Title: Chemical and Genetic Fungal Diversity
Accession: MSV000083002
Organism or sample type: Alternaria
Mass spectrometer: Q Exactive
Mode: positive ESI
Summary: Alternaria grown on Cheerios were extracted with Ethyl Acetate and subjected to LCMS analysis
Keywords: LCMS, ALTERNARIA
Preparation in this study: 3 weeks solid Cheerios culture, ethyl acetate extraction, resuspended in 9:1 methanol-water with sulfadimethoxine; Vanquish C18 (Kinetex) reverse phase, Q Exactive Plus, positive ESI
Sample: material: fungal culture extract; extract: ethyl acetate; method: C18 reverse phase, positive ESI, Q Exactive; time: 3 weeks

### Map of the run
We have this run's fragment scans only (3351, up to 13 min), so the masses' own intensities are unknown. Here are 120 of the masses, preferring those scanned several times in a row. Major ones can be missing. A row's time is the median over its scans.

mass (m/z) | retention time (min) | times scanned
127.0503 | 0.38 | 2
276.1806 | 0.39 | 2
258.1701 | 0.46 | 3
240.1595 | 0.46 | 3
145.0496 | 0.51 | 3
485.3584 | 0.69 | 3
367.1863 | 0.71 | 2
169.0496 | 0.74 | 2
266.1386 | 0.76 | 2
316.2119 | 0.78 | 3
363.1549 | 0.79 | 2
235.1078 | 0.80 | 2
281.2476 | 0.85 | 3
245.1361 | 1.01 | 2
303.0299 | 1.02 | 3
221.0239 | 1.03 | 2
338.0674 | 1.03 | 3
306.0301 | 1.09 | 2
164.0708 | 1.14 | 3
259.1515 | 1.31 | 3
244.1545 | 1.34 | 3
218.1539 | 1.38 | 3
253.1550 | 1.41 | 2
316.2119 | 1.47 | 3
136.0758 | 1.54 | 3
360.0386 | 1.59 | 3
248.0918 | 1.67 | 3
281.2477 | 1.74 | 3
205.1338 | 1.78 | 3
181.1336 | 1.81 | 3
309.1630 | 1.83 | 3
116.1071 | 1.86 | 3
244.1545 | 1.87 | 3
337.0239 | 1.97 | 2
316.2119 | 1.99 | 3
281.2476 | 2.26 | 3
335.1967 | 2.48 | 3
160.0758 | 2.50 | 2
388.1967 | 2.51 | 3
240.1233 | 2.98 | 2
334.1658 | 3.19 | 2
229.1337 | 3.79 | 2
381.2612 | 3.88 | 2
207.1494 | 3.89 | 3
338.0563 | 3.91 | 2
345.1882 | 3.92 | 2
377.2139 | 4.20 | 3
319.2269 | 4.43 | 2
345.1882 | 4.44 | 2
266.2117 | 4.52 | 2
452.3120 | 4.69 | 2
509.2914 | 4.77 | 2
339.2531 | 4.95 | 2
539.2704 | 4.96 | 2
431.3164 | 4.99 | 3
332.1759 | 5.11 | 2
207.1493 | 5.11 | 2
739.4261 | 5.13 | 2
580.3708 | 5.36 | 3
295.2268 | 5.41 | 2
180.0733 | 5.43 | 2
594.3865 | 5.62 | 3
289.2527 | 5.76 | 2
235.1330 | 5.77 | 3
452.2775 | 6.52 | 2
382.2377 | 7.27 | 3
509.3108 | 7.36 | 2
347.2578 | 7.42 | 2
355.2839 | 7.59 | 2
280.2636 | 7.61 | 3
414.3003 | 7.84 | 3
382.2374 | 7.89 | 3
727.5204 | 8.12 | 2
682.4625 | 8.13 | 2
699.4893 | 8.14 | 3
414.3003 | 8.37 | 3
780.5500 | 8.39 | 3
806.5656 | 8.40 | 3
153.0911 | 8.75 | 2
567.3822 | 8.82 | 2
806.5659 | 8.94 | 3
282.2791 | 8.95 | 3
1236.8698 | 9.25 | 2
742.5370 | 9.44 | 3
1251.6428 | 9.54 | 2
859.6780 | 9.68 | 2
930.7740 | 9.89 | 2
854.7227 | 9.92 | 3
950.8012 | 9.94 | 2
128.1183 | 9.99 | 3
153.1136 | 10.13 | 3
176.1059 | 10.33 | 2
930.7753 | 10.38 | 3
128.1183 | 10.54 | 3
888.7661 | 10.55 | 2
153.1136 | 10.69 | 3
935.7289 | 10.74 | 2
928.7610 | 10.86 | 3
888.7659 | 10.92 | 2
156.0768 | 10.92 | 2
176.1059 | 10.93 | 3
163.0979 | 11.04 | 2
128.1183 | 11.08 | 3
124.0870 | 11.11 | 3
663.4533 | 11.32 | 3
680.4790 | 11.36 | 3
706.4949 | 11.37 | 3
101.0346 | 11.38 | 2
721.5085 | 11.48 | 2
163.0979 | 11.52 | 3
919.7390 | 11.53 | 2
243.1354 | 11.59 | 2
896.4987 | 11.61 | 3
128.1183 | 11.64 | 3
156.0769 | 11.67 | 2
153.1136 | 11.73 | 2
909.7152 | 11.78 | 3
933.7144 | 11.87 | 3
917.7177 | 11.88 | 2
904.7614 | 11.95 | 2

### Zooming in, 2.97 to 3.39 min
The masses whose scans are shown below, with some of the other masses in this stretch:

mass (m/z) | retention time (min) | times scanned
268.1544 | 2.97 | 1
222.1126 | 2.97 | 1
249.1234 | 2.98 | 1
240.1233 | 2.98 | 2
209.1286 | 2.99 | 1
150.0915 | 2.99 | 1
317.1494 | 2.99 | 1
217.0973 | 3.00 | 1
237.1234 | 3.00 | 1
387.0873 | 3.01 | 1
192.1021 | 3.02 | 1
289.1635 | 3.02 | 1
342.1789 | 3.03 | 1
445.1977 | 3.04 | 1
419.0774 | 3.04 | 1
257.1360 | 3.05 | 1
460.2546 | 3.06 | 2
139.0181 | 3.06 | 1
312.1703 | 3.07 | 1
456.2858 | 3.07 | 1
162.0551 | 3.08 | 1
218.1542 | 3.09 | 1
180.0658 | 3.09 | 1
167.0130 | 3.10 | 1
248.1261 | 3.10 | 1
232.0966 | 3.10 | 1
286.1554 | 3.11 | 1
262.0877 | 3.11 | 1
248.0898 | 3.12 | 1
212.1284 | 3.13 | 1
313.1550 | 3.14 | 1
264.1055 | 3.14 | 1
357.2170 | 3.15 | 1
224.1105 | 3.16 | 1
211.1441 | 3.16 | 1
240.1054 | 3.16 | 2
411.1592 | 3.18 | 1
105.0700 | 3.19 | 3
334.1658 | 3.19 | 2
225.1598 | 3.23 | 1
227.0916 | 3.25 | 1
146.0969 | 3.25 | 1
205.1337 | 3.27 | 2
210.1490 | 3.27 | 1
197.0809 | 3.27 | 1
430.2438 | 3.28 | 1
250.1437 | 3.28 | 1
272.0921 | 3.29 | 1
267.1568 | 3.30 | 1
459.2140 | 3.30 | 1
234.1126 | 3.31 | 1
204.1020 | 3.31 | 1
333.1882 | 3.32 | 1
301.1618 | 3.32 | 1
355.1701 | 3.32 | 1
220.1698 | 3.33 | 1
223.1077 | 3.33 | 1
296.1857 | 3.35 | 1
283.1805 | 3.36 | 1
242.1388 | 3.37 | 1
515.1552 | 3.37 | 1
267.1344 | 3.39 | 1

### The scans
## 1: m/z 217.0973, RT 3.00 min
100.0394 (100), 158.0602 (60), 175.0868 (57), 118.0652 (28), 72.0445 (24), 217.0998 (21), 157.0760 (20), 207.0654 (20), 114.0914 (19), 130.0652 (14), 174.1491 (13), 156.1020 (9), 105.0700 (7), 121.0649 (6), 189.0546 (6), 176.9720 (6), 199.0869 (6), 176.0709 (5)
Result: [M+H]+ of C12H12N2O2; best candidate, uncertain: N-Acetyl-beta-oxotryptamine, CC(=O)NCC(=O)c1c[nH]c2ccccc12. Confidence 0.68. Class: Indoles and derivatives.
Peaks:
- 72.0445 = C3H6NO+
- 100.0394 = C4H6NO2+
- 105.0700 = C8H9+
- 118.0652 = C8H8N+
- 121.0649 = C8H9O+
- 130.0652 = C9H8N+
- 157.0760 = C10H9N2+
- 158.0602 = C10H8NO+
- 175.0868 = C10H11N2O+
- 176.0709 = C10H10NO2+
- 199.0869 = C12H11N2O+
- 217.0998 = C12H13N2O2+ (precursor)
Structure candidates for C12H12N2O2 [M+H]+, most likely first:
- N-Acetyl-beta-oxotryptamine, CC(=O)NCC(=O)c1c[nH]c2ccccc12, p=0.68
- N-[(1S)-1-(1H-indol-3-yl)-2-oxoethyl]acetamide, CC(=O)NC(C=O)c1c[nH]c2ccccc12, p=0.04
- not listed, p=0.28

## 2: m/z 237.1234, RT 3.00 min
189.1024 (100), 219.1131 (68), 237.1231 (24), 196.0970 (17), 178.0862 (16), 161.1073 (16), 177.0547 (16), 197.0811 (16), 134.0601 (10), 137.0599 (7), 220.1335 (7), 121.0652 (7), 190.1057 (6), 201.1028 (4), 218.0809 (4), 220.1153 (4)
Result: Ion C12H17N2O3+, likely [M+H]+ of C12H16N2O3; structure open. Confidence 0.83.
Peaks:
- 121.0652 = C8H9O+
- 134.0601 = C8H8NO+
- 137.0599 = C8H9O2+
- 161.1073 = C10H13N2+
- 177.0547 = C10H9O3+
- 178.0862 = C10H12NO2+
- 189.1024 = C11H13N2O+
- 196.0970 = C10H14NO3+
- 201.1028 = C12H13N2O+
- 219.1131 = C12H15N2O2+
- 237.1231 = C12H17N2O3+ (precursor)

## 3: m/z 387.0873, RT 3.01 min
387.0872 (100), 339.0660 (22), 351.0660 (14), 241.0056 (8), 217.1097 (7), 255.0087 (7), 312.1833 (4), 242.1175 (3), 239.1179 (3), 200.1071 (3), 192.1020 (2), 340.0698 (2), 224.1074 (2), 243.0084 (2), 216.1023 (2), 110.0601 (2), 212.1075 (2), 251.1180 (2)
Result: Neutral losses: 2 H2O to 351.0660. Tentative formulas, best first: C17H21Cl2N2O4+, score 0.53. If right, neutral C17H20Cl2N2O4, [M+H]+. Under C17H21Cl2N2O4+: assigned ions: 351.0660 C17H17Cl2N2O2+, 339.0660 C16H17Cl2N2O2+, 255.0087 C11H9Cl2N2O+, 251.1180 C16H15N2O+, 242.1175 C15H16NO2+, 239.1179 C15H15N2O+, 224.1074 C15H14NO+, 217.1097 C10H18ClN2O+, 216.1023 C13H14NO2+, 212.1075 C14H14NO+, 200.1071 C13H14NO+, 192.1020 C11H14NO2+, 110.0601 C6H8NO+.

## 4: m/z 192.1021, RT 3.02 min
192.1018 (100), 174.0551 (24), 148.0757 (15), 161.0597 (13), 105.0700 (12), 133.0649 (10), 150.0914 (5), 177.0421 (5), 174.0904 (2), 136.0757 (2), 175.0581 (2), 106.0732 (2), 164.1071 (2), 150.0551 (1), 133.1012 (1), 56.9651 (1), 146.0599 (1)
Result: The ion is C11H14NO2+. Confidence 1.00.
Peaks:
- 105.0700 = C8H9+
- 133.0649 = C9H9O+
- 133.1012 = C10H13+
- 136.0757 = C8H10NO+
- 146.0599 = C9H8NO+
- 148.0757 = C9H10NO+
- 150.0551 = C8H8NO2+
- 150.0914 = C9H12NO+
- 161.0597 = C10H9O2+
- 164.1071 = C10H14NO+
- 192.1018 = C11H14NO2+ (precursor)

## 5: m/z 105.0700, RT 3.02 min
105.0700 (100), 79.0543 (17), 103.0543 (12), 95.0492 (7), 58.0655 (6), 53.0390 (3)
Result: The ion is C8H9+.

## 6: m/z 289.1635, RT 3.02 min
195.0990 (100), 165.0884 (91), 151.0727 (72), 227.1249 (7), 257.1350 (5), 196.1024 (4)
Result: [M+H]+ of C10H20N6O4; best candidate, uncertain: COCN(CO)c1nc(N)nc(N(COC)COC)n1. Confidence 0.50.
Peaks:
- 195.0990 = C7H11N6O+
- 227.1249 = C8H15N6O2+
- 257.1350 = C9H17N6O3+
Structure candidates for C10H20N6O4 [M+H]+, most likely first:
- COCN(CO)c1nc(N)nc(N(COC)COC)n1, p=0.50
- COCNc1nc(NCOC)nc(N(CO)COC)n1, p=0.13
- not listed, p=0.37

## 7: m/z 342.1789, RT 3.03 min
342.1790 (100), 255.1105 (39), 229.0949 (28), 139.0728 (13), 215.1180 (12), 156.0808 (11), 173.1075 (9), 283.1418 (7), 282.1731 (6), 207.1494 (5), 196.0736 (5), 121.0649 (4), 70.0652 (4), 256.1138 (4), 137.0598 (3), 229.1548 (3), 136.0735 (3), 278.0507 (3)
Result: Tentative composition C17H25N3NaO3+. Confidence 0.70.
Peaks:
- 70.0652 = C4H8N+
- 121.0649 = C8H9O+
- 136.0735 = C6H11NNaO+
- 137.0598 = C8H9O2+
- 139.0728 = C6H12NaO2+
- 156.0808 = C11H10N+
- 173.1075 = C11H13N2+
- 196.0736 = C11H11NNaO+
- 207.1494 = C12H19N2O+
- 215.1180 = C13H15N2O+
- 229.0949 = C11H14N2NaO2+
- 229.1548 = C11H21N2O3+
- 255.1105 = C13H16N2NaO2+
- 283.1418 = C15H20N2NaO2+
- 342.1790 = C17H25N3NaO3+ (precursor)

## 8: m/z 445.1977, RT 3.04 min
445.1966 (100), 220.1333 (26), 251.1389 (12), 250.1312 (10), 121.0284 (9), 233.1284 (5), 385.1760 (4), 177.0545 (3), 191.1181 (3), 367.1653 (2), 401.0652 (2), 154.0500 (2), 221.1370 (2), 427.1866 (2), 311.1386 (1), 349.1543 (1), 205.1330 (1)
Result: Neutral losses: C2H4O2 to 385.1760. Tentative formulas, best first: C23H29N2O7+, score 0.63. If right, neutral C23H28N2O7, [M+H]+. Under C23H29N2O7+: peaks explained: 427.1866 C23H27N2O6+, 385.1760 C21H25N2O5+, 367.1653 C21H23N2O4+, 349.1543 C21H21N2O3+, 311.1386 C18H19N2O3+, 251.1389 C13H19N2O3+, 233.1284 C13H17N2O2+, 220.1333 C13H18NO2+, 205.1330 C12H17N2O+, 191.1181 C11H15N2O+, 177.0545 C10H9O3+, 154.0500 C7H8NO3+, 121.0284 C7H5O2+.

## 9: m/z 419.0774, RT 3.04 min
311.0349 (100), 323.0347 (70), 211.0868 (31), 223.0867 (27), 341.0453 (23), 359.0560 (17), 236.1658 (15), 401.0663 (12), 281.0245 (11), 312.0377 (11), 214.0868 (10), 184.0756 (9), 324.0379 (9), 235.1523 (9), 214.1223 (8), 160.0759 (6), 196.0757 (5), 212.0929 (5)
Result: Neutral losses: H2O to 401.0663, C2H4O2 to 359.0560.

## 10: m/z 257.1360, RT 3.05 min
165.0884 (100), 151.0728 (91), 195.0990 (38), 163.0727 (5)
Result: Tentative composition C9H17N6O3+. Confidence 0.64.
Peaks:
- 163.0727 = C6H7N6+
- 165.0884 = C6H9N6+
- 195.0990 = C7H11N6O+
Structure candidates for C9H16N6O3 [M+H]+, most likely first:
- COCNc1nc(NCC=O)nc(NCOC)n1, p=0.11
- N-[4,6-bis(methoxymethylamino)-1,3,5-triazin-2-yl]acetamide, COCNc1nc(NCOC)nc(NC(C)=O)n1, p=0.05
- not listed, p=0.84

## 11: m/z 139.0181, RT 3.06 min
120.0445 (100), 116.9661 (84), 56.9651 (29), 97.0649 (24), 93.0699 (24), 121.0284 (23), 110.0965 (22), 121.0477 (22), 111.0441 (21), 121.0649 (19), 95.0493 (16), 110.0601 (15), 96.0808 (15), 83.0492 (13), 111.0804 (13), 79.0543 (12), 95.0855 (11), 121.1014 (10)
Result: No annotation.

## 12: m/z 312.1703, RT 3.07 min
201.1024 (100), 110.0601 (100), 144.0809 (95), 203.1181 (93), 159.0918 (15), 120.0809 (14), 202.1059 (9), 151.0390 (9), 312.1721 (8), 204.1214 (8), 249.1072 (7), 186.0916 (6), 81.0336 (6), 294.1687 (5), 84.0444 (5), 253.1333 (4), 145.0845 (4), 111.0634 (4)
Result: The ion is C18H22N3O2+. Confidence 0.99.
Peaks:
- 81.0336 = C5H5O+
- 84.0444 = C4H6NO+
- 110.0601 = C6H8NO+
- 120.0809 = C8H10N+
- 144.0809 = C10H10N+
- 159.0918 = C10H11N2+
- 186.0916 = C12H12NO+
- 201.1024 = C12H13N2O+
- 203.1181 = C12H15N2O+
- 253.1333 = C16H17N2O+
- 312.1721 = C18H22N3O2+ (precursor)

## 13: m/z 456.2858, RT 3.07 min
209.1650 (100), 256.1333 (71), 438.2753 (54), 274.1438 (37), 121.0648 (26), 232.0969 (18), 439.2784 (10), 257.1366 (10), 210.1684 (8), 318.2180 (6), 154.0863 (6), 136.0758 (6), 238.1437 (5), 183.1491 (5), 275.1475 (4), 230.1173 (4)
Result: The ion is C26H38N3O4+. Confidence 0.94.
Peaks:
- 121.0648 = C8H9O+
- 136.0758 = C8H10NO+
- 154.0863 = C8H12NO2+
- 183.1491 = C10H19N2O+
- 209.1650 = C12H21N2O+
- 230.1173 = C14H16NO2+
- 232.0969 = C13H14NO3+
- 238.1437 = C13H20NO3+
- 256.1333 = C16H18NO2+
- 274.1438 = C16H20NO3+
- 318.2180 = C18H28N3O2+
- 438.2753 = C26H36N3O3+

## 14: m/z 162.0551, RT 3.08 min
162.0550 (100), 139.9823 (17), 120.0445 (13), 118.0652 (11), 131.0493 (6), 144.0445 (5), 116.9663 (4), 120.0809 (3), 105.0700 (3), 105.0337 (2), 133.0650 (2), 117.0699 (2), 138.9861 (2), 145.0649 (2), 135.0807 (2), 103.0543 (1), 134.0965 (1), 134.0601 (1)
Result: The ion is C9H8NO2+.

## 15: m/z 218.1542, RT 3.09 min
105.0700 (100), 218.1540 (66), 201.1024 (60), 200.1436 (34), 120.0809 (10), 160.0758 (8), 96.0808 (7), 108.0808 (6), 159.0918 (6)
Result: Ion C14H20NO+, likely [M+H]+ of C14H19NO; structure open. Confidence 0.81.
Peaks:
- 96.0808 = C6H10N+
- 105.0700 = C8H9+
- 108.0808 = C7H10N+
- 120.0809 = C8H10N+
- 160.0758 = C10H10NO+
- 200.1436 = C14H18N+
- 218.1540 = C14H20NO+ (precursor)

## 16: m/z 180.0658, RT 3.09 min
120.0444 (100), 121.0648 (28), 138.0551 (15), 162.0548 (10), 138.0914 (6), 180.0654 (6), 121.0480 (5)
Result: [M+H]+ of C9H9NO3; best candidate, uncertain: N-Acetylanthranilic acid, CC(=O)Nc1ccccc1C(=O)O. Confidence 0.67.
Peaks:
- 120.0444 = C7H6NO+
- 121.0648 = C8H9O+
- 138.0551 = C7H8NO2+
- 162.0548 = C9H8NO2+
- 180.0654 = C9H10NO3+ (precursor)
Structure candidates for C9H9NO3 [M+H]+, most likely first:
- N-Acetylanthranilic acid, CC(=O)Nc1ccccc1C(=O)O, p=0.67
- 4-Acetamidobenzoic acid, CC(=O)Nc1ccc(C(=O)O)cc1, p=0.04
- not listed, p=0.29

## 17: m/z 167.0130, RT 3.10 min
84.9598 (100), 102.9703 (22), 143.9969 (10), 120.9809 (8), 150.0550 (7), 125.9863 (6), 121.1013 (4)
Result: Reads as inorganic or metal-containing ion. Confidence 0.80.

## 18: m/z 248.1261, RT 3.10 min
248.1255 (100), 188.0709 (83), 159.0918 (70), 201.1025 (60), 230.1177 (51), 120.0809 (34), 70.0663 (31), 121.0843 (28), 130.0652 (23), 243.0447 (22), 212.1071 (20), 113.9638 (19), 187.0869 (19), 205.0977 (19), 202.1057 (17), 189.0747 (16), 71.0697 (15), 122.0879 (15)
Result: The ion is C12H19NNaO3+. This ion alone may not settle the call.

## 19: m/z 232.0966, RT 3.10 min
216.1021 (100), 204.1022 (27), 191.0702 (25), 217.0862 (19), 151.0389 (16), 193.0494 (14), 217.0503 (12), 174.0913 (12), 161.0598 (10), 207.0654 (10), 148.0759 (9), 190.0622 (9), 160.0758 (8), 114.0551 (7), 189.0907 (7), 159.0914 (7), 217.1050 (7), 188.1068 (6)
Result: Tentative composition C13H14NO3+.

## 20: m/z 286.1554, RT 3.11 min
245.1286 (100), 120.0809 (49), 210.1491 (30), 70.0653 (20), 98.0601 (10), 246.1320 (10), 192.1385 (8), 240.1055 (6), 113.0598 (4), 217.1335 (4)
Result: Tentative composition C16H20N3O2+. Confidence 0.79.
Peaks:
- 70.0653 = C4H8N+
- 98.0601 = C5H8NO+
- 113.0598 = C6H9O2+
- 120.0809 = C8H10N+
- 192.1385 = C12H18NO+
- 217.1335 = C13H17N2O+
- 245.1286 = C14H17N2O2+

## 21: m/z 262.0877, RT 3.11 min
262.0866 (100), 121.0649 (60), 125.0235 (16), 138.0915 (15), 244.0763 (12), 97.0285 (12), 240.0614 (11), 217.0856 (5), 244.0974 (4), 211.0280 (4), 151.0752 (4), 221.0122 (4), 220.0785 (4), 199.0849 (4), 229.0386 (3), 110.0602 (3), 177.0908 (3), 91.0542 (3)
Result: Neutral losses: H2O to 244.0763. Tentative formulas, best first: C14H13FNO3+, score 0.70. If right, neutral C14H12FNO3, [M+H]+. Under C14H13FNO3+: assigned product ions: 244.0763 C14H11FNO2+, 217.0856 C13H13O3+, 177.0908 C11H13O2+, 151.0752 C9H11O2+, 125.0235 C6H5O3+, 121.0649 C8H9O+, 110.0602 C6H8NO+, 97.0285 C5H5O2+, 91.0542 C7H7+.

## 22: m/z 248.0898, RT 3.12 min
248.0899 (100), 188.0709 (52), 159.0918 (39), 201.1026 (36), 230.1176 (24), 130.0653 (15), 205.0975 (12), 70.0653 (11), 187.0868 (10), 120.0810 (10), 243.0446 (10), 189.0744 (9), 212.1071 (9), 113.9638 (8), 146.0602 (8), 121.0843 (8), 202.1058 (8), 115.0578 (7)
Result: Tentative composition C11H15NNaO4+. This scan alone may not settle the call.

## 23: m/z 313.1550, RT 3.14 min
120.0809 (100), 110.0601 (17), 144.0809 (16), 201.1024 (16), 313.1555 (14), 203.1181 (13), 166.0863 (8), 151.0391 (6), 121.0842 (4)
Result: Likely Phe-Phe, NC(Cc1ccccc1)C(=O)NC(Cc1ccccc1)C(=O)O or a close isomer (C18H20N2O3, [M+H]+). Confidence 0.78. Class: Carboxylic acids and derivatives.
Peaks:
- 110.0601 = C6H8NO+
- 120.0809 = C8H10N+
- 144.0809 = C10H10N+
- 151.0391 = C8H7O3+
- 166.0863 = C9H12NO2+
- 201.1024 = C12H13N2O+
- 203.1181 = C12H15N2O+
- 313.1555 = C18H21N2O3+ (precursor)

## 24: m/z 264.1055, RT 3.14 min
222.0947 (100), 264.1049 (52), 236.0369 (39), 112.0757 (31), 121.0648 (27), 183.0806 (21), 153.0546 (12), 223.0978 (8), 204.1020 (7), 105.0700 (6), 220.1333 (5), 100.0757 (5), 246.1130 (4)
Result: Neutral losses: C2H2O to 222.0947. Small ions: 121.0648 C8H9O+, 112.0757 C6H10NO+, 105.0700 C8H9+.

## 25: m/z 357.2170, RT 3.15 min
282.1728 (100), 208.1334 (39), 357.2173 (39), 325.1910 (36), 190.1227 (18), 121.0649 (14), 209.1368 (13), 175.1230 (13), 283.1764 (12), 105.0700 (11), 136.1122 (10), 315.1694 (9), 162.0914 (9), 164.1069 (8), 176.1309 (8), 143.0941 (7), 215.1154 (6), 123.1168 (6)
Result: Ion C21H29N2O3+, likely [M+H]+ of C21H28N2O3; structure open. This scan alone may not settle the call. Confidence 0.74.
Peaks:
- 105.0700 = C8H9+
- 121.0649 = C8H9O+
- 123.1168 = C9H15+
- 136.1122 = C9H14N+
- 162.0914 = C10H12NO+
- 164.1069 = C10H14NO+
- 175.1230 = C11H15N2+
- 190.1227 = C12H16NO+
- 208.1334 = C12H18NO2+
- 282.1728 = C18H22N2O+•
- 325.1910 = C20H25N2O2+
- 357.2173 = C21H29N2O3+ (precursor)

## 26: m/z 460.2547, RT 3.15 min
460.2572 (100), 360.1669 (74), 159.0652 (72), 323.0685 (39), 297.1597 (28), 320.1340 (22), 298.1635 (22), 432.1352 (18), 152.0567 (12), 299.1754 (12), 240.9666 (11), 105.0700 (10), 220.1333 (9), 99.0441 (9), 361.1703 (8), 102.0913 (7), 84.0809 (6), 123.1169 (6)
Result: Small ions: 159.0652 C7H11O4+, 123.1169 C9H15+, 105.0700 C8H9+, 102.0913 C5H12NO+, 99.0441 C5H7O2+, 84.0809 C5H10N+.

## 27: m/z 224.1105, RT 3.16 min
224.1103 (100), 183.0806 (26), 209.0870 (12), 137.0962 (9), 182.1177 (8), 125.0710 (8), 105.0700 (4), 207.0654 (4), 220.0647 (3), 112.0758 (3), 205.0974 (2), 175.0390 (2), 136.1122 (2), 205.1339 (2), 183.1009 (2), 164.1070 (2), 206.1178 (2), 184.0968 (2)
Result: Small ions: 164.1070 C10H14NO+, 137.0962 C9H13O+, 136.1122 C9H14N+, 125.0710 C6H9N2O+, 112.0758 C6H10NO+, 105.0700 C8H9+.

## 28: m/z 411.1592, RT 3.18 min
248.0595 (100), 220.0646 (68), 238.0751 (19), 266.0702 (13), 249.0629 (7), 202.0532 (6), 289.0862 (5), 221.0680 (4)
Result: Tentative composition C16H29N4NaO3PS+. Confidence 0.51.

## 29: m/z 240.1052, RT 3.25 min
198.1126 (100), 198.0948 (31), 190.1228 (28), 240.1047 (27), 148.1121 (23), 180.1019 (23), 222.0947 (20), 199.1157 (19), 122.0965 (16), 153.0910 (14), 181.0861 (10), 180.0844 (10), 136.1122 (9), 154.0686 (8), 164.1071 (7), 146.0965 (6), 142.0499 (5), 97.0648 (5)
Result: Neutral losses: H2O to 222.0947, C2H2O to 198.0948, C2H4O2 to 180.0844. Small ions: 164.1071 C10H14NO+, 148.1121 C10H14N+, 146.0965 C10H12N+, 136.1122 C9H14N+, 122.0965 C8H12N+.

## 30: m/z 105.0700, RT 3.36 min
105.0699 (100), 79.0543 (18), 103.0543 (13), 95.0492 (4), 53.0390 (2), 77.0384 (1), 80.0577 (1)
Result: The ion is C8H9+. May be an in-source fragment. Confidence 1.00.
Peaks:
- 53.0390 = C4H5+
- 77.0384 = C6H5+
- 79.0543 = C6H7+
- 105.0699 = C8H9+ (precursor)

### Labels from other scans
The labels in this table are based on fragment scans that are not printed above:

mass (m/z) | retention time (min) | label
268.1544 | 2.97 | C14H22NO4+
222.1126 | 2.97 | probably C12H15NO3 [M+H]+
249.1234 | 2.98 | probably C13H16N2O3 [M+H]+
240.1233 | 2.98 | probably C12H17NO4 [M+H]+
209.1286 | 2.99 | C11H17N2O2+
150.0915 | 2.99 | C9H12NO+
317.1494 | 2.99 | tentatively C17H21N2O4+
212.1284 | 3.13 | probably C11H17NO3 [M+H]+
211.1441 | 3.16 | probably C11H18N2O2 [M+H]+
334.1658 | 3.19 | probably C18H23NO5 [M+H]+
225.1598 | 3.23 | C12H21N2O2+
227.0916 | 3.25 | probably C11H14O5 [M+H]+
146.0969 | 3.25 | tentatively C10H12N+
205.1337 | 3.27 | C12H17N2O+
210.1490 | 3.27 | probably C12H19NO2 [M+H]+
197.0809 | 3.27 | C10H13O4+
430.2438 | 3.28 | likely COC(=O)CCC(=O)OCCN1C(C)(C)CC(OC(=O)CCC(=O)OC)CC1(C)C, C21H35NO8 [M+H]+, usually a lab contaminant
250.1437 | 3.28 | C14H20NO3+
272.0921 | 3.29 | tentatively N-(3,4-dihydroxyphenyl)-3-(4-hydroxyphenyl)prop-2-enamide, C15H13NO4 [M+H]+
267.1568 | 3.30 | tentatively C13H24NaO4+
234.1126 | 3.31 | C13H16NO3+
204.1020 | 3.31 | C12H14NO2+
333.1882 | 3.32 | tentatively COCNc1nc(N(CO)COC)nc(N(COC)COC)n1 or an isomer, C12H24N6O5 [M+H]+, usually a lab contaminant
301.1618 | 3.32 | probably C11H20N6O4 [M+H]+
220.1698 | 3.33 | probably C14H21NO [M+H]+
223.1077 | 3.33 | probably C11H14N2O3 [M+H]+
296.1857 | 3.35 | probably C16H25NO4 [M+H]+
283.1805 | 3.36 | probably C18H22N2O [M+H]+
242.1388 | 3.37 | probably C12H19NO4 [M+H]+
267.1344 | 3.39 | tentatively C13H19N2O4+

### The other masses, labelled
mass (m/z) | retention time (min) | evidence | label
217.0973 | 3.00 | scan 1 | tentatively N-Acetyl-beta-oxotryptamine, C12H12N2O2 [M+H]+
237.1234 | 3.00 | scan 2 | probably C12H16N2O3 [M+H]+
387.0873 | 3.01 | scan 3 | unassigned
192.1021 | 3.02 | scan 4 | C11H14NO2+
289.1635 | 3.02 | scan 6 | tentatively COCN(CO)c1nc(N)nc(N(COC)COC)n1, C10H20N6O4 [M+H]+, usually a lab contaminant
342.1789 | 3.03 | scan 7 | tentatively C17H25N3NaO3+
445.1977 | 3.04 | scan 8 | unassigned
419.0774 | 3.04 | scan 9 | unassigned
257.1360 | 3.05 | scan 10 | tentatively C9H17N6O3+
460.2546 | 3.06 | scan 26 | unassigned
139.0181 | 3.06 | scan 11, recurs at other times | unassigned (perhaps background, or a peak's tail)
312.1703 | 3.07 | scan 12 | C18H22N3O2+
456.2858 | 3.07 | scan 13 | C26H38N3O4+
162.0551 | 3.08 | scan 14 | probably C9H8NO2+
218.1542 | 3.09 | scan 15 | probably C14H19NO [M+H]+
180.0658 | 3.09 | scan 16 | tentatively N-Acetylanthranilic acid, C9H9NO3 [M+H]+
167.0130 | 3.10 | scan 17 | probably an inorganic or metal-containing ion
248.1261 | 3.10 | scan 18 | probably C12H19NNaO3+
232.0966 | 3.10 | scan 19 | tentatively C13H14NO3+
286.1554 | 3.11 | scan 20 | tentatively C16H20N3O2+
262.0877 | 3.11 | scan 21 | unassigned
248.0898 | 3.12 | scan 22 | tentatively C11H15NNaO4+
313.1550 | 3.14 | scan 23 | likely Phe-Phe or an isomer, C18H20N2O3 [M+H]+
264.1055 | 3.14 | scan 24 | unassigned
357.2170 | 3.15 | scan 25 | probably C21H28N2O3 [M+H]+
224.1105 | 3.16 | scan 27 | unassigned
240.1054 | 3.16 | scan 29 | unassigned
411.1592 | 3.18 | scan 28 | tentatively C16H29N4NaO3PS+
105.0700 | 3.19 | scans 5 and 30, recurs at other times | probably C8H9+ (perhaps background, or a peak's tail)
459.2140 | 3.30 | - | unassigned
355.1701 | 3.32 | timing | probably [M+Na]+ of the molecule that gives 333.1882 (tentatively COCNc1nc(N(CO)COC)nc(N(COC)COC)n1 or an isomer), usually a lab contaminant
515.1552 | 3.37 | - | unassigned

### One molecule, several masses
- At 3.32 min, 2 masses probably come from one molecule, tentatively COCNc1nc(N(CO)COC)nc(N(COC)COC)n1 or an isomer (C12H24N6O5), usually a lab contaminant: 333.1882 [M+H]+ and 355.1701 [M+Na]+.